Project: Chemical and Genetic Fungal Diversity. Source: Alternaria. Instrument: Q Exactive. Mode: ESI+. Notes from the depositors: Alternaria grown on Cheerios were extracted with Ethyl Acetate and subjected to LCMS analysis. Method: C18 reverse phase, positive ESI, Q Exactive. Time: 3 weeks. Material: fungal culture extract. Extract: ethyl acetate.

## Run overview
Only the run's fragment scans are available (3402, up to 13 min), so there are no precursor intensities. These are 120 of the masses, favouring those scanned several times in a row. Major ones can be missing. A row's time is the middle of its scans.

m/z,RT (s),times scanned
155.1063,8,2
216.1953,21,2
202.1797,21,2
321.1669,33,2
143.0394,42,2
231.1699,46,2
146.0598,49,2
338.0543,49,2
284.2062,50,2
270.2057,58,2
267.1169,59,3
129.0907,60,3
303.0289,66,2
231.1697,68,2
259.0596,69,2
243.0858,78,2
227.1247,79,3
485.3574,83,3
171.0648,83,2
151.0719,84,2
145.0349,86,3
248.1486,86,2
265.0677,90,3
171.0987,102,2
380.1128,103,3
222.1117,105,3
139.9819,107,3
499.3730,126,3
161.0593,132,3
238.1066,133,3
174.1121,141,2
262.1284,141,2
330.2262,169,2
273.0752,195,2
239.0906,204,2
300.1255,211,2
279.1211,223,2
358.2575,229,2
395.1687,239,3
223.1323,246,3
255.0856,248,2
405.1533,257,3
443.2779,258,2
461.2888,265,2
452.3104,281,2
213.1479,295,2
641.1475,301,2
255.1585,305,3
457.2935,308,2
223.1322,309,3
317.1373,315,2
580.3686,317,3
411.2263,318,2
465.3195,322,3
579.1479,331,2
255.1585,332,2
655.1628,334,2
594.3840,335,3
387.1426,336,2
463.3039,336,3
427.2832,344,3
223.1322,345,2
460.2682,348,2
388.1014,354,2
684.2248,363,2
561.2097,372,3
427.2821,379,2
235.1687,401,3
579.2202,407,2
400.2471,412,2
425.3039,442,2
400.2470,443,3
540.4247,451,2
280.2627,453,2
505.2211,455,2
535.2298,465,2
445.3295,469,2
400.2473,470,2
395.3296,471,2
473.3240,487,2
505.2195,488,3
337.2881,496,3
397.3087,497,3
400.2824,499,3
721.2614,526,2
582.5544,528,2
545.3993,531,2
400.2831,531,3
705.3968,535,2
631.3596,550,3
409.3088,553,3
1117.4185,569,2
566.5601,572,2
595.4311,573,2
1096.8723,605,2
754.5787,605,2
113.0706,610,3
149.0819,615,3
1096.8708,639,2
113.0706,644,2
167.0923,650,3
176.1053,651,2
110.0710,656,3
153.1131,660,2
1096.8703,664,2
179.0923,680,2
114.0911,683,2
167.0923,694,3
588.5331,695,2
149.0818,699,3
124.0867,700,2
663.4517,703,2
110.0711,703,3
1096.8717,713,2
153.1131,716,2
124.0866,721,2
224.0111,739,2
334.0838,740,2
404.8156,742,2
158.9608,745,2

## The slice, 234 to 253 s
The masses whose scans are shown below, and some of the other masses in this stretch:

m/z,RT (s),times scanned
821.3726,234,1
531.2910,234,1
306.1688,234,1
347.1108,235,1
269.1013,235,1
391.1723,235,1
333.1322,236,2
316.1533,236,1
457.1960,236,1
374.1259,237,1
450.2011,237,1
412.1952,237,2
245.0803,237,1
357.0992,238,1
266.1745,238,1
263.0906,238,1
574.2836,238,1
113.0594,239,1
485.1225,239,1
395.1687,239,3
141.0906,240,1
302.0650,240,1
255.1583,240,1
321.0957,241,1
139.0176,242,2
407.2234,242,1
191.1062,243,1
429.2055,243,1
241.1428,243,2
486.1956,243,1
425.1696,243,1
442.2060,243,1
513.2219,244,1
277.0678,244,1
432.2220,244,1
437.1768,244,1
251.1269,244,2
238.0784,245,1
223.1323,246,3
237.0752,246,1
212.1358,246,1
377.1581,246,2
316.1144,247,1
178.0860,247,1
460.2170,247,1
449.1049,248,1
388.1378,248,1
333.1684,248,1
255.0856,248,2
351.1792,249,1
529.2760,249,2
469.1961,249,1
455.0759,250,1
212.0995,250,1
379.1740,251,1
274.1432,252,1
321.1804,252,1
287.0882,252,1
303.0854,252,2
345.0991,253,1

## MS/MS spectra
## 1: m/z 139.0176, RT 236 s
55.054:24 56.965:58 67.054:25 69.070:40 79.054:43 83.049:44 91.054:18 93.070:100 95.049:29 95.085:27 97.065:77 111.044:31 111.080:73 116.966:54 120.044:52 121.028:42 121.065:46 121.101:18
Likely calcium adduct ion: CaC4H7N2O+. This scan alone may not settle the call.

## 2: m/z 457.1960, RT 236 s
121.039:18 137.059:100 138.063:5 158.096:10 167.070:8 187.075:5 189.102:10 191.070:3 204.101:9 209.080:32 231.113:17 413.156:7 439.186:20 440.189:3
Ion C24H29N2O7+, likely [M+H]+ of C24H28N2O7; structure open.
Assigned peaks: 439.186 C24H27N2O6+ (H2O lost); 231.113 C13H15N2O2+; 209.080 C11H13O4+; 204.101 C12H14NO2+; 189.102 C11H13N2O+; 187.075 C12H11O2+; 167.070 C9H11O3+; 158.096 C11H12N+; 137.059 C8H9O2+; 121.039 C6H5N2O+

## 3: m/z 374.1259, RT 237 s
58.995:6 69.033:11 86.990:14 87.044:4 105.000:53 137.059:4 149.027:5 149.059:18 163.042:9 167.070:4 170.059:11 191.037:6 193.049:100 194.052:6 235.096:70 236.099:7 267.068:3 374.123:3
Ion C16H24NO7S+, likely [M+NH4]+ of C16H20O7S; structure open.
Assigned peaks: 374.123 precursor; 235.096 C13H15O4+ (C3H9NO3S lost); 193.049 C10H9O4+ (C6H15NO3S lost); 191.037 C7H11O4S+ (C9H13NO3 lost); 170.059 C11H8NO+; 167.070 C9H11O3+; 163.042 C6H11O3S+; 149.059 C9H9O2+; 149.027 C5H9O3S+; 105.000 C3H5O2S+; 87.044 C4H7O2+; 86.990 C3H3OS+; 69.033 C4H5O+; 58.995 C2H3S+

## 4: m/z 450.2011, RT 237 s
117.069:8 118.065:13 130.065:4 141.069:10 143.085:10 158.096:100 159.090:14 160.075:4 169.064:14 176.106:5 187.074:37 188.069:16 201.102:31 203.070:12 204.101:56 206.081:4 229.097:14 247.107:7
Tentative composition C25H28N3O5+.
Assigned peaks: 247.107 C13H15N2O3+; 229.097 C13H13N2O2+; 206.081 C11H12NO3+; 204.101 C12H14NO2+; 203.070 C12H11O3+; 201.102 C12H13N2O+; 188.069 C11H10NO2+; 187.074 C10H9N3O+•; 176.106 C11H14NO+; 169.064 C12H9O+; 160.075 C10H10NO+; 158.096 C11H12N+; 143.085 C11H11+; 141.069 C11H9+; 118.065 C8H8N+; 117.069 C9H9+

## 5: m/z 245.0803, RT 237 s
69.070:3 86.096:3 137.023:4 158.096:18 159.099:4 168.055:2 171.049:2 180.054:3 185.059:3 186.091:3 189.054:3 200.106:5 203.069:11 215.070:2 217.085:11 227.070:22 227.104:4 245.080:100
Precursor loses H2O to 227.070, CO to 217.085, C2H2O to 203.069, C2H4O2 to 185.059. Low-mass fragments fit 168.055 C10H6N3+, 86.096 C5H12N+, 69.070 C5H9+.

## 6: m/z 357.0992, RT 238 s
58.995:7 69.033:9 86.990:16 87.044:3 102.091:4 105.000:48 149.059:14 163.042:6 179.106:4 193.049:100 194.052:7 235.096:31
Elutes with scan 3, and together they fit one molecule, C16H20O7S, as [M+NH4]+ there and [M+H]+ here. The ion is then C16H21O7S+.
Structure candidates for C16H20O7S [M+H]+, most likely first: COc1cc(C(=O)O)cc(C)c1C(=O)CC(C)SCC(O)C(=O)O (in silico) (0.16); COc1cc(O)c(CCSCC(O)C(=O)O)c2c1C(=O)CC(C)O2 (0.04); none of these (0.80)
Assigned peaks: 235.096 C13H15O4+ (C3H6O3S lost); 193.049 C10H9O4+ (C6H12O3S lost); 179.106 C11H15O2+ (C5H6O5S lost); 163.042 C6H11O3S+ (C10H10O4 lost); 149.059 C9H9O2+; 105.000 C3H5O2S+; 86.990 C3H3OS+; 69.033 C4H5O+; 58.995 C2H3S+

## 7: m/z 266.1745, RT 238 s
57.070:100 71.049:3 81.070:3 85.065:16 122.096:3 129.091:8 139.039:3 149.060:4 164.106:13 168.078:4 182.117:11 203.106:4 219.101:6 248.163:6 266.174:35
Composition C15H24NO3+; not identified further.
Assigned peaks: 266.174 precursor; 248.163 C15H22NO2+ (H2O lost); 182.117 C10H16NO2+ (C5H8O lost); 164.106 C10H14NO+ (C5H10O2 lost); 149.060 C9H9O2+ (C6H15NO lost); 129.091 C7H13O2+ (C8H11NO lost); 85.065 C5H9O+ (C10H15NO2 lost); 57.070 C4H9+

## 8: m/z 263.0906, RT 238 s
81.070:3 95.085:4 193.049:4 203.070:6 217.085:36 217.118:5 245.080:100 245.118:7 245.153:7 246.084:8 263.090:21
Ion C14H15O5+, likely [M+H]+ of C14H14O5; structure open.
Assigned peaks: 263.090 precursor; 245.080 C14H13O4+ (H2O lost); 217.085 C13H13O3+ (CH2O2 lost); 203.070 C12H11O3+ (C2H4O2 lost)

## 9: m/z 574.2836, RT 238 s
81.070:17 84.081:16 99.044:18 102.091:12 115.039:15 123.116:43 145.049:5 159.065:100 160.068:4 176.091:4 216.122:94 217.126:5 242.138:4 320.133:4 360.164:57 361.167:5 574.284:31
Tentative composition C27H44NO12+.
Assigned peaks: 574.284 precursor; 360.164 C16H26NO8+; 320.133 C13H22NO8+; 242.138 C12H20NO4+; 216.122 C10H18NO4+; 159.065 C7H11O4+; 145.049 C6H9O4+; 123.116 C9H15+; 115.039 C5H7O3+; 102.091 C5H12NO+; 99.044 C5H7O2+; 84.081 C5H10N+; 81.070 C6H9+

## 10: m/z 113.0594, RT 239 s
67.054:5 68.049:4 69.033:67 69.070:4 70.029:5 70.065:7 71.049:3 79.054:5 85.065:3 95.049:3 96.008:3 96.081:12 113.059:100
Low-mass fragments fit 79.054 C6H7+, 71.049 C4H7O+, 70.029 C3H4NO+, 69.070 C5H9+, 69.033 C4H5O+, 68.049 C4H6N+, 67.054 C5H7+.

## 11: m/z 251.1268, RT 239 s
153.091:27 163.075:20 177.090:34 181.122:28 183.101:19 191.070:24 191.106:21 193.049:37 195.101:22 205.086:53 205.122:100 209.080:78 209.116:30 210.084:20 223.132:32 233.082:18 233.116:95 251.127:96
Ion C14H19O4+, likely [M+H]+ of C14H18O4; structure open.
Structure candidates for C14H18O4 [M+H]+, most likely first: Hydroxy-spiciferinone, CCC1(C)C(=O)C=C2C(C)=C(C)OCC2(O)C1=O (0.10); CC1CC(=O)C2=C(O1)C(C)(C)C(=O)C(C)(C)C2=O (in silico) (0.07); none of these (0.83)
Assigned peaks: 251.127 precursor; 233.116 C14H17O3+ (H2O lost); 223.132 C13H19O3+ (CO lost); 209.116 C12H17O3+ (C2H2O lost); 209.080 C11H13O4+ (C3H6 lost); 205.122 C13H17O2+ (CH2O2 lost); 205.086 C12H13O3+ (C2H6O lost); 195.101 C11H15O3+ (C3H4O lost); 193.049 C10H9O4+ (C4H10 lost); 191.106 C12H15O2+ (C2H4O2 lost); 191.070 C11H11O3+ (C3H8O lost); 183.101 C10H15O3+ (C4H4O lost); 181.122 C11H17O2+ (C3H2O2 lost); 177.090 C11H13O2+ (C3H6O2 lost); 163.075 C10H11O2+ (C4H8O2 lost); 153.091 C9H13O2+ (C5H6O2 lost)

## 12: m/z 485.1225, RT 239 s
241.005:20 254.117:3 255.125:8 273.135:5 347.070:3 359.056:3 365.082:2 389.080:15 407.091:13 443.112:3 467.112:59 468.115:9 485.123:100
Precursor loses H2O to 467.112.

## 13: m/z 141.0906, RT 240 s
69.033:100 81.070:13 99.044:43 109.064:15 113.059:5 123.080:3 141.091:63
Composition C8H13O2+; not identified further.
Assigned peaks: 141.091 precursor; 113.059 C6H9O2+ (C2H4 lost); 109.064 C7H9O+ (CH4O lost); 99.044 C5H7O2+ (C3H6 lost); 81.070 C6H9+ (C2H4O2 lost); 69.033 C4H5O+ (C4H8O lost)

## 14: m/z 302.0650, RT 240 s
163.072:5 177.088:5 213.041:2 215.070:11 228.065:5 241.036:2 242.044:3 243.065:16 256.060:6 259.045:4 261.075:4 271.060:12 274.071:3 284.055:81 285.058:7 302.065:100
Ion C15H12NO6+, likely [M+H]+ of C15H11NO6; structure open.
Assigned peaks: 302.065 precursor; 284.055 C15H10NO5+ (H2O lost); 256.060 C14H10NO4+ (CH2O2 lost); 243.065 C14H11O4+ (CHNO2 lost); 228.065 C13H10NO3+ (C2H2O3 lost); 215.070 C13H11O3+ (C2HNO3 lost)

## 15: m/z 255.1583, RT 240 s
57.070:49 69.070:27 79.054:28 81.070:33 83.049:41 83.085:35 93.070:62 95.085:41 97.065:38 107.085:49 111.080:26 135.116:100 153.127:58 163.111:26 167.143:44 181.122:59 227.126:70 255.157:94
Precursor loses C2H4 to 227.126. Low-mass fragments fit 167.143 C11H19O+, 163.111 C11H15O+, 153.127 C10H17O+, 135.116 C10H15+, 111.080 C7H11O+, 107.085 C8H11+, 97.065 C6H9O+, 95.085 C7H11+, 93.070 C7H9+, 83.085 C6H11+, 83.049 C5H7O+, 81.070 C6H9+, 79.054 C6H7+, 69.070 C5H9+, 57.070 C4H9+.

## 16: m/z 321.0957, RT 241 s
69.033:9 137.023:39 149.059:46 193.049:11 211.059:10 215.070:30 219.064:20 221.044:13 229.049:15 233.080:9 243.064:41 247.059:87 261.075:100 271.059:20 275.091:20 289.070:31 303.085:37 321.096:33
Composition C16H17O7+; not identified further. Class: Benzopyrans.
Assigned peaks: 321.096 precursor; 303.085 C16H15O6+ (H2O lost); 289.070 C15H13O6+ (CH4O lost); 275.091 C15H15O5+ (CH2O2 lost); 271.059 C15H11O5+; 261.075 C14H13O5+ (C2H4O2 lost); 247.059 C13H11O5+ (C3H6O2 lost); 243.064 C14H11O4+ (C2H6O3 lost); 233.080 C13H13O4+ (C3H4O3 lost); 229.049 C13H9O4+ (C3H8O3 lost); 221.044 C11H9O5+ (C5H8O2 lost); 219.064 C12H11O4+ (C4H6O3 lost); 215.070 C13H11O3+ (C3H6O4 lost); 211.059 C10H11O5+ (C6H6O2 lost); 193.049 C10H9O4+ (C6H8O3 lost); 149.059 C9H9O2+ (C7H8O5 lost); 137.023 C7H5O3+ (C9H12O4 lost); 69.033 C4H5O+

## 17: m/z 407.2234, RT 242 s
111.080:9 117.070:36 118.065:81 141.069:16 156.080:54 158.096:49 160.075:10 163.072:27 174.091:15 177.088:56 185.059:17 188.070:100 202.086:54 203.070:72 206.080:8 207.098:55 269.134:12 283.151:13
Ion C15H31N6O7+, likely [M+H]+ of C15H30N6O7; structure open. This scan alone may not settle the call.
Structure candidates for C15H30N6O7 [M+H]+, most likely first: COCOCN(COC)c1nc(N(CO)COC)nc(N(COC)COC)n1 (0.31); none of these (0.69)
Assigned peaks: 283.151 C13H21N3O4+•; 269.134 C9H21N2O7+ (C6H10N4 lost); 207.098 C8H11N6O+; 206.080 C11H12NO3+; 202.086 C12H12NO2+; 188.070 C11H10NO2+; 177.088 C7H9N6+; 174.091 C11H12NO+; 163.072 C6H7N6+; 160.075 C10H10NO+; 158.096 C11H12N+; 156.080 C11H10N+; 141.069 C11H9+; 118.065 C8H8N+; 117.070 C9H9+; 111.080 C7H11O+

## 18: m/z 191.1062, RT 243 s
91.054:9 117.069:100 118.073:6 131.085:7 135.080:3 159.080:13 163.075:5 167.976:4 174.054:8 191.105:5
Composition C12H15O2+; not identified further.
Assigned peaks: 191.105 precursor; 163.075 C10H11O2+ (C2H4 lost); 159.080 C11H11O+ (CH4O lost); 131.085 C10H11+ (C2H4O2 lost); 117.069 C9H9+ (C3H6O2 lost); 91.054 C7H7+ (C5H8O2 lost)

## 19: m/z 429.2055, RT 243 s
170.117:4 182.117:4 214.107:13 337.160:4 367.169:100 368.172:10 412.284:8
Appears at about the same time as scan 17, and together they fit one molecule, C15H30N6O7, as [M+H]+ there and [M+Na]+ here. That would make the ion C15H30N6NaO7+.
Assigned peaks: 367.169 C13H24N6NaO5+ (C2H6O2 lost); 337.160 C12H22N6NaO4+ (C3H8O3 lost); 214.107 C10H16NO4+; 182.117 C10H16NO2+

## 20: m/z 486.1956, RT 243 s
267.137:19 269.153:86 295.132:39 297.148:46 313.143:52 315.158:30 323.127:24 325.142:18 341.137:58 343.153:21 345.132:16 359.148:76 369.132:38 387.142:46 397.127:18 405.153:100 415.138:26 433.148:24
Ion C22H32NO11+, likely [M+NH4]+ of C22H28O11; structure open.
Assigned peaks: 433.148 C22H25O9+ (2 H2O + NH3 lost); 415.138 C22H23O8+; 405.153 C21H25O8+; 397.127 C22H21O7+; 387.142 C21H23O7+; 369.132 C21H21O6+; 359.148 C20H23O6+; 345.132 C19H21O6+; 343.153 C20H23O5+; 341.137 C20H21O5+; 325.142 C20H21O4+; 323.127 C20H19O4+; 315.158 C19H23O4+ (C3H9NO7 lost); 313.143 C19H21O4+; 297.148 C19H21O3+; 295.132 C19H19O3+; 269.153 C18H21O2+; 267.137 C18H19O2+

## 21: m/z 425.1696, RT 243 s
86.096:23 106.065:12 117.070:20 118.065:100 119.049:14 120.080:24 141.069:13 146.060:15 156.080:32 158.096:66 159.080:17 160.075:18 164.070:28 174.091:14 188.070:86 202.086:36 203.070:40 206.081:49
Ion C23H25N2O6+, likely [M+H]+ of C23H24N2O6; structure open. Class: Carboxylic acids and derivatives.
Assigned peaks: 206.081 C11H12NO3+; 203.070 C12H11O3+; 202.086 C12H12NO2+; 188.070 C11H10NO2+; 174.091 C11H12NO+; 164.070 C9H10NO2+; 160.075 C10H10NO+; 159.080 C11H11O+; 158.096 C11H12N+; 156.080 C11H10N+; 146.060 C9H8NO+; 141.069 C11H9+; 120.080 C8H10N+; 119.049 C8H7O+; 118.065 C8H8N+; 117.070 C9H9+; 106.065 C7H8N+; 86.096 C5H12N+

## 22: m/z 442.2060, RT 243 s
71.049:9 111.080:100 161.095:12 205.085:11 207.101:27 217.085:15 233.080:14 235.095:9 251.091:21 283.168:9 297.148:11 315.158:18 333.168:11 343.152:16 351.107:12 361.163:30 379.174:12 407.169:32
Tentative composition C21H32NO9+.
Assigned peaks: 407.169 C21H27O8+ (H2O + NH3 lost); 379.174 C20H27O7+ (CH5NO2 lost); 361.163 C20H25O6+; 343.152 C20H23O5+; 333.168 C19H25O5+ (C2H7NO4 lost); 315.158 C19H23O4+; 297.148 C19H21O3+; 283.168 C19H23O2+; 251.091 C13H15O5+ (C8H17NO4 lost); 235.095 C13H15O4+; 233.080 C13H13O4+; 217.085 C13H13O3+; 207.101 C12H15O3+; 205.085 C12H13O3+; 161.095 C11H13O+; 111.080 C7H11O+; 71.049 C4H7O+

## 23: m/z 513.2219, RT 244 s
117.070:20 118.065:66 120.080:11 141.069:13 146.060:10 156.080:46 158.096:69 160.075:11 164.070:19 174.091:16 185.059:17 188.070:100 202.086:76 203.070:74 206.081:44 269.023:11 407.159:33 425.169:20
Tentative composition C27H33N2O8+.
Assigned peaks: 425.169 C23H25N2O6+ (C4H8O2 lost); 407.159 C23H23N2O5+ (C4H10O3 lost); 206.081 C11H12NO3+; 203.070 C12H11O3+; 202.086 C12H12NO2+; 188.070 C11H10NO2+; 185.059 C12H9O2+; 174.091 C11H12NO+; 164.070 C9H10NO2+; 160.075 C10H10NO+; 158.096 C11H12N+; 156.080 C11H10N+; 146.060 C9H8NO+; 141.069 C11H9+; 120.080 C8H10N+; 118.065 C8H8N+; 117.070 C9H9+

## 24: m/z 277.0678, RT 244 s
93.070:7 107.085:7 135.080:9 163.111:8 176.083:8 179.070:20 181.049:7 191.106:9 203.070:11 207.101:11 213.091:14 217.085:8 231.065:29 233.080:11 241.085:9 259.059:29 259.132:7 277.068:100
Composition C12H14NaO6+; not identified further. Another ion of the same compound would help confirm this.

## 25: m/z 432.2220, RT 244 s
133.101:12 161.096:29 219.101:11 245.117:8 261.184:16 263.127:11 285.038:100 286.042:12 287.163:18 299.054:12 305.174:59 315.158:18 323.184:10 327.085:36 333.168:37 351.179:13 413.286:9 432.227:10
Tentative composition C20H34NO9+.
Assigned peaks: 432.227 precursor; 351.179 C19H27O6+; 333.168 C19H25O5+; 323.184 C18H27O5+ (C2H7NO4 lost); 315.158 C19H23O4+; 305.174 C18H25O4+; 287.163 C18H23O3+; 261.184 C17H25O2+ (C3H9NO7 lost); 219.101 C13H15O3+; 161.096 C11H13O+; 133.101 C10H13+

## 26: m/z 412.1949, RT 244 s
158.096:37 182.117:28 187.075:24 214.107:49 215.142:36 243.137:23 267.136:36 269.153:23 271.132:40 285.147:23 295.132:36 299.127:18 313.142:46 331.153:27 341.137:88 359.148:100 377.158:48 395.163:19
Composition C20H30NO8+; not identified further.
Assigned peaks: 377.158 C20H25O7+ (H2O + NH3 lost); 359.148 C20H23O6+ (2 H2O + NH3 lost); 341.137 C20H21O5+; 331.153 C19H23O5+; 313.142 C19H21O4+; 299.127 C18H19O4+; 295.132 C19H19O3+; 285.147 C18H21O3+; 271.132 C17H19O3+; 269.153 C18H21O2+; 267.136 C18H19O2+; 243.137 C16H19O2+ (C4H11NO6 lost); 215.142 C15H19O+ (C5H11NO7 lost); 214.107 C10H16NO4+ (C10H14O4 lost); 187.075 C12H11O2+; 182.117 C10H16NO2+; 158.096 C11H12N+

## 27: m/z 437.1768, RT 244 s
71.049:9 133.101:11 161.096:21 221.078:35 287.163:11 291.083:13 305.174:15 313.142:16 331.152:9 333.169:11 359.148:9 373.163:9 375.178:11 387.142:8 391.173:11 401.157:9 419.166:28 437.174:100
Tentative composition C20H30NaO9+.
Assigned peaks: 437.174 precursor; 419.166 C20H28NaO8+ (H2O lost); 391.173 C19H28NaO7+ (CH2O2 lost); 375.178 C19H28NaO6+ (CH2O3 lost); 359.148 C20H23O6+; 333.169 C19H25O5+; 331.152 C19H23O5+; 313.142 C19H21O4+; 305.174 C18H25O4+ (C2H5NaO5 lost); 291.083 C13H16NaO6+ (C7H14O3 lost); 287.163 C18H23O3+; 221.078 C10H14NaO4+; 161.096 C11H13O+; 133.101 C10H13+; 71.049 C4H7O+

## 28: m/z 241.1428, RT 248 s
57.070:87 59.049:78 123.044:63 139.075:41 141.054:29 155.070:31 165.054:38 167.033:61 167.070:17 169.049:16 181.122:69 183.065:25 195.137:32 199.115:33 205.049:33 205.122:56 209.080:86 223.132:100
Ion C13H21O4+, likely [M+H]+ of C13H20O4; structure open.
Assigned peaks: 223.132 C13H19O3+ (H2O lost); 205.122 C13H17O2+ (2 H2O lost); 195.137 C12H19O2+ (CH2O2 lost); 183.065 C9H11O4+ (C4H10 lost); 181.122 C11H17O2+ (C2H4O2 lost); 169.049 C8H9O4+ (C5H12 lost); 167.070 C9H11O3+ (C4H10O lost); 155.070 C8H11O3+ (C5H10O lost); 141.054 C7H9O3+ (C6H12O lost); 139.075 C8H11O2+ (C5H10O2 lost); 123.044 C7H7O2+ (C6H14O2 lost); 59.049 C3H7O+ (C10H14O3 lost); 57.070 C4H9+ (C9H12O4 lost)

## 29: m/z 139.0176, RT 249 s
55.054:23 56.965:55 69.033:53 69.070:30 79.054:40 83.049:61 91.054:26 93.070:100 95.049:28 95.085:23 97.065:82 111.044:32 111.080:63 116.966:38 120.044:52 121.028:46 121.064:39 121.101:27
Likely calcium adduct ion: CaC4H7N2O+. This scan alone may not settle the call.

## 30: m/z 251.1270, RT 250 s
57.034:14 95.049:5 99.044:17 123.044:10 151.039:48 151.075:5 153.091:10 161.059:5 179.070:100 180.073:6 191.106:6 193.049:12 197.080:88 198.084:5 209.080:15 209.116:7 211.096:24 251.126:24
Ion C14H19O4+, likely [M+H]+ of C14H18O4; structure open.
Assigned peaks: 251.126 precursor; 211.096 C11H15O4+ (C3H4 lost); 209.116 C12H17O3+ (C2H2O lost); 209.080 C11H13O4+ (C3H6 lost); 197.080 C10H13O4+ (C4H6 lost); 193.049 C10H9O4+ (C4H10 lost); 191.106 C12H15O2+ (C2H4O2 lost); 179.070 C10H11O3+ (C4H8O lost); 161.059 C10H9O2+ (C4H10O2 lost); 153.091 C9H13O2+ (C5H6O2 lost); 151.075 C9H11O2+ (C5H8O2 lost); 151.039 C8H7O3+ (C6H12O lost); 123.044 C7H7O2+ (C7H12O2 lost); 99.044 C5H7O2+ (C9H12O2 lost); 95.049 C6H7O+ (C8H12O3 lost); 57.034 C3H5O+ (C11H14O3 lost)

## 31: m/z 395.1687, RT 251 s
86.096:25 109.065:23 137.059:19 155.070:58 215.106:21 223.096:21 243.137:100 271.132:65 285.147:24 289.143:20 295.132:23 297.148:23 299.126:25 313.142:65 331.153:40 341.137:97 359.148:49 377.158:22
Formula C20H26O8 ([M+H]+), rings plus double bonds: 8. No structure assigned.
Assigned peaks: 377.158 C20H25O7+ (H2O lost); 359.148 C20H23O6+ (2 H2O lost); 341.137 C20H21O5+ (3 H2O lost); 331.153 C19H23O5+ (CH2O2 + H2O lost); 313.142 C19H21O4+; 299.126 C18H19O4+; 297.148 C19H21O3+; 295.132 C19H19O3+; 289.143 C17H21O4+ (C3H6O4 lost); 285.147 C18H21O3+ (C2H6O5 lost); 271.132 C17H19O3+ (C3H8O5 lost); 243.137 C16H19O2+ (C4H8O6 lost); 223.096 C12H15O4+ (C8H12O4 lost); 215.106 C14H15O2+ (C6H12O6 lost); 155.070 C8H11O3+; 137.059 C8H9O2+; 109.065 C7H9O+

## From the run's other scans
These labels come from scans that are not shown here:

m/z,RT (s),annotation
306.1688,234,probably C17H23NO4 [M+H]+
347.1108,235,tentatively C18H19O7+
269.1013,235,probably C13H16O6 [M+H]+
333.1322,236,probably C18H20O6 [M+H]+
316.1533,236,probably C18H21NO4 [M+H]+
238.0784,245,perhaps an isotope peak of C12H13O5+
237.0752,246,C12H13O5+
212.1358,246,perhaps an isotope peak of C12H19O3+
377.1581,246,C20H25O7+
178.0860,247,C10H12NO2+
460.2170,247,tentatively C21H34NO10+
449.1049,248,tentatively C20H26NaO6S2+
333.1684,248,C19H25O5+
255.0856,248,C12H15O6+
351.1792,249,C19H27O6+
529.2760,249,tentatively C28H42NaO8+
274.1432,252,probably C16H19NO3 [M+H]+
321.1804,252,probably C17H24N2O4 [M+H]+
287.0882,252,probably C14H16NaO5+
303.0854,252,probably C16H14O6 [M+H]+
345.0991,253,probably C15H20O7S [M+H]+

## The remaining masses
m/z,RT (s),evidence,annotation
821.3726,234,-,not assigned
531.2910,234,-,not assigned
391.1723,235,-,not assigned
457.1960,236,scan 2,probably C24H28N2O7 [M+H]+
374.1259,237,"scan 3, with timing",probably [M+NH4]+ of the molecule that gives 357.0992 (C16H20O7S)
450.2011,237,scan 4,tentatively C25H28N3O5+
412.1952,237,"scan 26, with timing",probably [M+NH4]+ of the molecule that gives 395.1687 (C20H26O8)
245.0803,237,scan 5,not assigned
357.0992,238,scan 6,probably C16H20O7S [M+H]+
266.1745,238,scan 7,C15H24NO3+
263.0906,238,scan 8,probably C14H14O5 [M+H]+
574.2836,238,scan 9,tentatively C27H44NO12+
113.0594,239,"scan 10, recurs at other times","not assigned (perhaps background, or a peak's tail)"
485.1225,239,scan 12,not assigned
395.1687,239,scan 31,probably C20H26O8 [M+H]+
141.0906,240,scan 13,C8H13O2+
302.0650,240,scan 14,probably C15H11NO6 [M+H]+
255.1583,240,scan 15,not assigned
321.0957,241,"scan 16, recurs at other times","C16H17O7+ (perhaps background, or a peak's tail)"
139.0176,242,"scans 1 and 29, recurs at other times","probably a calcium adduct ion (perhaps background, or a peak's tail)"
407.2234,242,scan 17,probably C15H30N6O7 [M+H]+
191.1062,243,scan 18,C12H15O2+
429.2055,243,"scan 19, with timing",probably [M+Na]+ of the molecule that gives 407.2234 (C15H30N6O7)
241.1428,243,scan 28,probably C13H20O4 [M+H]+
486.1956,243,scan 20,probably C22H28O11 [M+NH4]+
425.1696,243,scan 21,probably C23H24N2O6 [M+H]+
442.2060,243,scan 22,tentatively C21H32NO9+
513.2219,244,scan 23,tentatively C27H33N2O8+
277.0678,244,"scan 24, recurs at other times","probably C12H14NaO6+ (perhaps background, or a peak's tail)"
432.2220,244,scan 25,tentatively C20H34NO9+
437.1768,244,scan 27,tentatively C20H30NaO9+
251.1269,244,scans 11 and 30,probably C14H18O4 [M+H]+
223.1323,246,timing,probably [M+H-H2O]+ of the molecule that gives 241.1428 (C13H20O4)
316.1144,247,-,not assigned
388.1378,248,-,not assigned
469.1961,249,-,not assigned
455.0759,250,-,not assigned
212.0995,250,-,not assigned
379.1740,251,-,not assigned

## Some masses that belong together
- At 238 s, 2 masses probably come from one molecule, C16H20O7S: 357.0992 [M+H]+ and 374.1259 [M+NH4]+.
- At 239 s, 2 masses probably come from one molecule, C20H26O8: 395.1687 [M+H]+ and 412.1952 [M+NH4]+.
- At 242 s, 2 masses probably come from one molecule, C15H30N6O7: 407.2234 [M+H]+ and 429.2055 [M+Na]+.
- At 243 s, 2 masses probably come from one molecule, C13H20O4: 241.1428 [M+H]+ and 223.1323 [M+H-H2O]+.